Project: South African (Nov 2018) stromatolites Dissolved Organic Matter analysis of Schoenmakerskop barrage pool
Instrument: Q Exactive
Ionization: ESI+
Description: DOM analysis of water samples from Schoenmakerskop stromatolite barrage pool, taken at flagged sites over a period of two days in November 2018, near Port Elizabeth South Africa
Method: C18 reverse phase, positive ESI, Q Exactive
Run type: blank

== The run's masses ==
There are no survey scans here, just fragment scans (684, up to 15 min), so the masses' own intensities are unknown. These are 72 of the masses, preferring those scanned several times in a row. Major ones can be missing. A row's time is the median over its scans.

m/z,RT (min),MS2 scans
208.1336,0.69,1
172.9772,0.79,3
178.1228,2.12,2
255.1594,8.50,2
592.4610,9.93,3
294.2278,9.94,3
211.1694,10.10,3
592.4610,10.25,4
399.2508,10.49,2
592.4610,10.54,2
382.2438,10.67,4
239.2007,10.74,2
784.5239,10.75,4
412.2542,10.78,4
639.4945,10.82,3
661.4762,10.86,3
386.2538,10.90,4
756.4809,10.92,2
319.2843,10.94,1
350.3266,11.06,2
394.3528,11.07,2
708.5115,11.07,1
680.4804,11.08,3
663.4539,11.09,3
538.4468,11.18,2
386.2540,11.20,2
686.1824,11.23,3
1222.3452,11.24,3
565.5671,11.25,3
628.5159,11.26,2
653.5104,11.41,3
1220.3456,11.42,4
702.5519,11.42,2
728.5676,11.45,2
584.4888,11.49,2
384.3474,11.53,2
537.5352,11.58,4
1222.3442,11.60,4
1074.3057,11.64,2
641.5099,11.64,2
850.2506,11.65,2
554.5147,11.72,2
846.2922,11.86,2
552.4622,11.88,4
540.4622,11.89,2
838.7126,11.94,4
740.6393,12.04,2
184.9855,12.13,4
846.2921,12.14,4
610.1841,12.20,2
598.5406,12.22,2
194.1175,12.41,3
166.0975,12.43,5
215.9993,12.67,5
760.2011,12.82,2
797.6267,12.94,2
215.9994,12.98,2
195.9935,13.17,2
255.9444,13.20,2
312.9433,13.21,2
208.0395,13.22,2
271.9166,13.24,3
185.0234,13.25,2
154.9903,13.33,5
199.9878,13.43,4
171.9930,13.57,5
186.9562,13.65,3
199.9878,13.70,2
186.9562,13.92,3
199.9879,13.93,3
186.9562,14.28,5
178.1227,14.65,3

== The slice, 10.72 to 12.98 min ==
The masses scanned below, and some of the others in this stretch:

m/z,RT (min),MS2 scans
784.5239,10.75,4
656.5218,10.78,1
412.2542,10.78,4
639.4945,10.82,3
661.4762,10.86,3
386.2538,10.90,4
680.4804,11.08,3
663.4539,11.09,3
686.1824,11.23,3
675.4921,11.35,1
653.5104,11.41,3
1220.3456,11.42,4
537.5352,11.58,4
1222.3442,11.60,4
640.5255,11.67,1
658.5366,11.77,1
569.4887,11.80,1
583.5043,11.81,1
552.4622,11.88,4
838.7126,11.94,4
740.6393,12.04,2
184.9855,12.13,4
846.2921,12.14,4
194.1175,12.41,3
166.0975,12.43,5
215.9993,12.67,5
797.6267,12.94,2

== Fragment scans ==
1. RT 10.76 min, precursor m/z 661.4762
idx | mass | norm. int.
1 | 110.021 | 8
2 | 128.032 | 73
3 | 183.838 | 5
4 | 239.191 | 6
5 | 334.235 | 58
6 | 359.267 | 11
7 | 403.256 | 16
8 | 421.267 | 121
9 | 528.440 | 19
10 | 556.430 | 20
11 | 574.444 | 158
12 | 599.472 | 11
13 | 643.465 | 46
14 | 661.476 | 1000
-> [M+Na]+ of C36H66N2O7; a weak lead is CC(C)CCCCCCCC=CCCC(=O)OC(CCCCCCCCCCC(C)C)CC(=O)NCC(=O)NC(CO)C(=O)O or something close to it.
Peak formulas, by exact mass:
110.021 C3H5NNaO2+
128.032 C3H7NNaO3+
334.235 C18H33NNaO3+
359.267 C20H36N2NaO2+
403.256 C21H36N2NaO4+
421.267 C21H38N2NaO5+
574.444 C33H61NNaO5+ (C3H5NO2 lost)
643.465 C36H64N2NaO6+ (H2O lost)
661.476 C36H66N2NaO7+ (precursor)

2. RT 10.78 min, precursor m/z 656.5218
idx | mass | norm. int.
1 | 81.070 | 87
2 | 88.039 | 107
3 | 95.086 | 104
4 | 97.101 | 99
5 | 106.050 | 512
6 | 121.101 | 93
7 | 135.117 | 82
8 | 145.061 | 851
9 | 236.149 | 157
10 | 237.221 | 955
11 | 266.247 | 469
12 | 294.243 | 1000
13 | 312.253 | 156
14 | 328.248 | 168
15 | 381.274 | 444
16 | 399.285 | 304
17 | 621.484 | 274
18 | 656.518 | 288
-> Elutes with scan 1, and the two masses fit one molecule, C36H66N2O7, as [M+Na]+ there and [M+NH4]+ here. So this ion is probably C36H70N3O7+.
Peak formulas, by exact mass:
81.070 C6H9+
88.039 C3H6NO2+
95.086 C7H11+
97.101 C7H13+
106.050 C3H8NO3+
121.101 C9H13+
135.117 C10H15+
145.061 C5H9N2O3+
236.149 C10H22NO5+
237.221 C16H29O+
266.247 C17H32NO+
294.243 C18H32NO2+
312.253 C18H34NO3+
328.248 C18H34NO4+
381.274 C21H37N2O4+
399.285 C21H39N2O5+
621.484 C36H65N2O6+ (H2O + NH3 lost)
656.518 C36H70N3O7+ (precursor)
Candidates for C36H66N2O7 [M+NH4]+, with the chance of each:
CC(C)CCCCCCCC=CCCC(=O)OC(CCCCCCCCCCC(C)C)CC(=O)NCC(=O)NC(CO)C(=O)O, p=0.08
CCCCCC=CCCCCCCCC(=O)OC(CCCCCCCC)CCCCCCC(=O)NCC(=O)NC(CO)C(=O)O, p=0.05
CCCCCC=CCCCCCCCC(=O)OC(CCCCCCC)CCCCCCCC(=O)NCC(=O)NC(CO)C(=O)O (in silico), p=0.03
something else, p=0.84

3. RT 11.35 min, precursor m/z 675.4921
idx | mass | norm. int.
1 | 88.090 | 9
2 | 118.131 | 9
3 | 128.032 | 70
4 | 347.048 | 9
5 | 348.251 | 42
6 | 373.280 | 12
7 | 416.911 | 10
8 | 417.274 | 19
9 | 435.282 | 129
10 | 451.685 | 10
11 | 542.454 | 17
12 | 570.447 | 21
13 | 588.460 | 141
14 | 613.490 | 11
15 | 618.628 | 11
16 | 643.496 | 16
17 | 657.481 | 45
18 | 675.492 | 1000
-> [M+Na]+ of C37H68N2O7; a weak lead is CC(C)CCCCCCCC=CCCC(=O)OC(CCCCCCCCCCCC(C)C)CC(=O)NCC(=O)NC(CO)C(=O)O or something close to it.
Peak formulas, by exact mass:
128.032 C3H7NNaO3+
348.251 C19H35NNaO3+
435.282 C22H40N2NaO5+
542.454 C33H61NNaO3+
613.490 C36H66N2NaO4+ (CH2O3 lost)
657.481 C37H66N2NaO6+ (H2O lost)
675.492 C37H68N2NaO7+ (precursor)
Candidates for C37H68N2O7 [M+Na]+, with the chance of each:
CC(C)CCCCCCCC=CCCC(=O)OC(CCCCCCCCCCCC(C)C)CC(=O)NCC(=O)NC(CO)C(=O)O, p=0.41
CCCCCC=CCCCCCCCC(=O)OC(CCCCCCCC)CCCCCCCC(=O)NCC(=O)NC(CO)C(=O)O, p=0.10
CCCCCC=CCCCCCCCC(=O)OC(CCCCCCC)CCCCCCCCC(=O)NCC(=O)NC(CO)C(=O)O (in silico), p=0.04
something else, p=0.45

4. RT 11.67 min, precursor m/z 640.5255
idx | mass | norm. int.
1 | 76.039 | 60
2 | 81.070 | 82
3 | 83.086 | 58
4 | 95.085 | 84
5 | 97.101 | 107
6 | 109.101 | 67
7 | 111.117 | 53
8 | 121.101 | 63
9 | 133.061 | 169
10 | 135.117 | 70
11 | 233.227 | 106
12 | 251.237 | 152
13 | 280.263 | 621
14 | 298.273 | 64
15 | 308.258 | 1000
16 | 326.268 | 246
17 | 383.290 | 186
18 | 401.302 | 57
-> Ion formula probably C36H70N3O6+.
Peak formulas, by exact mass:
76.039 C2H6NO2+
81.070 C6H9+
83.086 C6H11+
95.085 C7H11+
97.101 C7H13+
109.101 C8H13+
111.117 C8H15+
121.101 C9H13+
133.061 C4H9N2O3+
135.117 C10H15+
233.227 C17H29+
251.237 C17H31O+
280.263 C18H34NO+
298.273 C18H36NO2+
308.258 C19H34NO2+
326.268 C19H36NO3+
383.290 C21H39N2O4+
401.302 C21H41N2O5+

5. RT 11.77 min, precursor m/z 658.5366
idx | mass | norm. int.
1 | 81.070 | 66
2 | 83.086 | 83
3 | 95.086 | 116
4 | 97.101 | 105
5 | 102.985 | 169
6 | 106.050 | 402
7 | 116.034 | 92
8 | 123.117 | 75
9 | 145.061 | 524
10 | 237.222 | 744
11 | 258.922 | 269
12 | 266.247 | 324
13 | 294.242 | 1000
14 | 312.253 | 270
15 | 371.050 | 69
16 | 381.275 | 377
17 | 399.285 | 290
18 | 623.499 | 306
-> [M+NH4]+ of C36H68N2O7; a weak lead is CCCCCCCCCCCCCCCCCCC(=O)OC(CCCCC)CCCCCC(=O)NCC(=O)NC(CO)C(=O)O or something close to it. Likely class: Carboxylic acids and derivatives.
Peak formulas, by exact mass:
81.070 C6H9+
83.086 C6H11+
95.086 C7H11+
97.101 C7H13+
106.050 C3H8NO3+
116.034 C4H6NO3+
123.117 C9H15+
145.061 C5H9N2O3+
237.222 C16H29O+
266.247 C17H32NO+
294.242 C18H32NO2+
312.253 C18H34NO3+
399.285 C21H39N2O5+
623.499 C36H67N2O6+ (H2O + NH3 lost)

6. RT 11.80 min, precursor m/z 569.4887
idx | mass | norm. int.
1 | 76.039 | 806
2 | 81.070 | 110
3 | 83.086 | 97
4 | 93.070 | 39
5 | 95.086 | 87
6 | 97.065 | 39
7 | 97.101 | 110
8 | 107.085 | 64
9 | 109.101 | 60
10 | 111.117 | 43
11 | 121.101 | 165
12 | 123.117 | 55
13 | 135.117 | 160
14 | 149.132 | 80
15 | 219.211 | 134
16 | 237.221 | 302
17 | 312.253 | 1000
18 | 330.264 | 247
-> [M+NH4]+ of C33H61NO5; a weak lead is CC(C)CCCCCCCC=CCCC(=O)OC(CCCCCCCCCCC(C)C)CC(=O)NCC(=O)O or something close to it. Likely class: Carboxylic acids and derivatives.
Peak formulas, by exact mass:
76.039 C2H6NO2+
81.070 C6H9+
83.086 C6H11+
95.086 C7H11+
97.101 C7H13+
107.085 C8H11+
109.101 C8H13+
111.117 C8H15+
121.101 C9H13+
123.117 C9H15+
135.117 C10H15+
149.132 C11H17+
219.211 C16H27+
237.221 C16H29O+
312.253 C18H34NO3+
330.264 C18H36NO4+
Candidates for C33H61NO5 [M+NH4]+, with the chance of each:
CC(C)CCCCCCCC=CCCC(=O)OC(CCCCCCCCCCC(C)C)CC(=O)NCC(=O)O, p=0.14
2-[8-[(Z)-pentadec-9-enoyl]oxyhexadecanoylamino]acetic acid, CCCCCC=CCCCCCCCC(=O)OC(CCCCCCCC)CCCCCCC(=O)NCC(=O)O, p=0.10
something else, p=0.76

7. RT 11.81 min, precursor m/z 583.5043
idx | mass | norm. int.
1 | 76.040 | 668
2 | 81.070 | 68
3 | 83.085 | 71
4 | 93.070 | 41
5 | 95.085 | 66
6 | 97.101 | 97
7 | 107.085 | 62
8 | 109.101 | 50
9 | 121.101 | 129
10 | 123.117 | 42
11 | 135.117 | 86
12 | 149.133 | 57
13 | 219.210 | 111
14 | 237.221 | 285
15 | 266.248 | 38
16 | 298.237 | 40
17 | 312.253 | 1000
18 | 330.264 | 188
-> Ion C34H67N2O5+, likely [M+NH4]+ of C34H63NO5; structure open.
Peak formulas, by exact mass:
76.040 C2H6NO2+
81.070 C6H9+
83.085 C6H11+
93.070 C7H9+
95.085 C7H11+
97.101 C7H13+
107.085 C8H11+
109.101 C8H13+
121.101 C9H13+
123.117 C9H15+
135.117 C10H15+
149.133 C11H17+
219.210 C16H27+
237.221 C16H29O+
312.253 C18H34NO3+
330.264 C18H36NO4+

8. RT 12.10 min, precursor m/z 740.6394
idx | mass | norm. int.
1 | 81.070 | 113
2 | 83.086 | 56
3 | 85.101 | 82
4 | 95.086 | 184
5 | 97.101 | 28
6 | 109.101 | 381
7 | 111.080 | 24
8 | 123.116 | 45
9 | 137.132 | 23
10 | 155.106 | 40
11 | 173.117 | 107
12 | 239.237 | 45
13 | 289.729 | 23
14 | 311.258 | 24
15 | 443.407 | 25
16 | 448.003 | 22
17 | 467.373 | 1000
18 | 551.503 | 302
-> Ion formula probably C44H86NO7+.
Peak formulas, by exact mass:
81.070 C6H9+
83.086 C6H11+
85.101 C6H13+
95.086 C7H11+
109.101 C8H13+
123.116 C9H15+
173.117 C9H17O3+
239.237 C16H31O+
467.373 C28H51O5+
551.503 C35H67O4+

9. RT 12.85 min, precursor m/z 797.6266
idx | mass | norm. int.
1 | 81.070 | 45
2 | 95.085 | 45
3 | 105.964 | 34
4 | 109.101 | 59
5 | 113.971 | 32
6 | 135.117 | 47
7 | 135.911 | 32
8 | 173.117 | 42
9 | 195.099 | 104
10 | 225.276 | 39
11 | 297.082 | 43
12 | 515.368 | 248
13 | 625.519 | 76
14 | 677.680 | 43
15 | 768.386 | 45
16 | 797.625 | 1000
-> Ion formula probably C48H86NaO7+. Another ion of the same compound would help confirm this.

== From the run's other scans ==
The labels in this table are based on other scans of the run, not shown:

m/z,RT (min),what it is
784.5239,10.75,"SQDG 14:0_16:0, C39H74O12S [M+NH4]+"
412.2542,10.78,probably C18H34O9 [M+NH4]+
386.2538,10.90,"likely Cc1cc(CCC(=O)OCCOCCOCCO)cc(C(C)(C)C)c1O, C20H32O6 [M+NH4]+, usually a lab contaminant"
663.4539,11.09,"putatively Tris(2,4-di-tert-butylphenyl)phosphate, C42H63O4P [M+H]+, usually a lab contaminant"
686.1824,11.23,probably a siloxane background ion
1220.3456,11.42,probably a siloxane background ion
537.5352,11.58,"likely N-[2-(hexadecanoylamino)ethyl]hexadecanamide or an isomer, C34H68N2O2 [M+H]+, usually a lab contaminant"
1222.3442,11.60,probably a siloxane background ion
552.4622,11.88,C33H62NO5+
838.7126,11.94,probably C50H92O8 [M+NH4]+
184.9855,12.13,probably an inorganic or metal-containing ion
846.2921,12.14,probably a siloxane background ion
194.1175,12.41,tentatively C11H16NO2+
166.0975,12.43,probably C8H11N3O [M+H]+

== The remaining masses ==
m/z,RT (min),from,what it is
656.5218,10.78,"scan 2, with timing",probably [M+NH4]+ of the molecule that gives 661.4762 (C36H66N2O7)
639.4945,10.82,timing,probably [M+H]+ of the molecule that gives 661.4762 (C36H66N2O7)
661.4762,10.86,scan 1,"tentatively CC(C)CCCCCCCC=CCCC(=O)OC(CCCCCCCCCCC(C)C)CC(=O)NCC(=O)NC(CO)C(=O)O or an isomer, C36H66N2O7 [M+Na]+"
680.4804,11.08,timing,"probably [M+NH4]+ of the molecule that gives 663.4539 (putatively Tris(2,4-di-tert-butylphenyl)phosphate), usually a lab contaminant"
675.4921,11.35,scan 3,"tentatively CC(C)CCCCCCCC=CCCC(=O)OC(CCCCCCCCCCCC(C)C)CC(=O)NCC(=O)NC(CO)C(=O)O or an isomer, C37H68N2O7 [M+Na]+"
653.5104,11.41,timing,probably [M+H]+ of the molecule that gives 675.4921 (C37H68N2O7)
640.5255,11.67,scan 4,tentatively C36H70N3O6+
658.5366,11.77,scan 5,"tentatively CCCCCCCCCCCCCCCCCCC(=O)OC(CCCCC)CCCCCC(=O)NCC(=O)NC(CO)C(=O)O or an isomer, C36H68N2O7 [M+NH4]+"
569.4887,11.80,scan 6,"tentatively CC(C)CCCCCCCC=CCCC(=O)OC(CCCCCCCCCCC(C)C)CC(=O)NCC(=O)O or an isomer, C33H61NO5 [M+NH4]+"
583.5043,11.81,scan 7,probably C34H63NO5 [M+NH4]+
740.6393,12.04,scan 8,tentatively C44H86NO7+
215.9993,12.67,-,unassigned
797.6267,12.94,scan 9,tentatively C48H86NaO7+

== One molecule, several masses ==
- At 10.86 min, 3 masses probably come from one molecule, tentatively CC(C)CCCCCCCC=CCCC(=O)OC(CCCCCCCCCCC(C)C)CC(=O)NCC(=O)NC(CO)C(=O)O or an isomer (C36H66N2O7): 661.4762 [M+Na]+, 639.4945 [M+H]+ and 656.5218 [M+NH4]+.
- At 11.09 min, 2 masses probably come from one molecule, putatively Tris(2,4-di-tert-butylphenyl)phosphate (C42H63O4P), usually a lab contaminant: 663.4539 [M+H]+ and 680.4804 [M+NH4]+.
- At 11.35 min, 2 masses probably come from one molecule, tentatively CC(C)CCCCCCCC=CCCC(=O)OC(CCCCCCCCCCCC(C)C)CC(=O)NCC(=O)NC(CO)C(=O)O or an isomer (C37H68N2O7): 675.4921 [M+Na]+ and 653.5104 [M+H]+.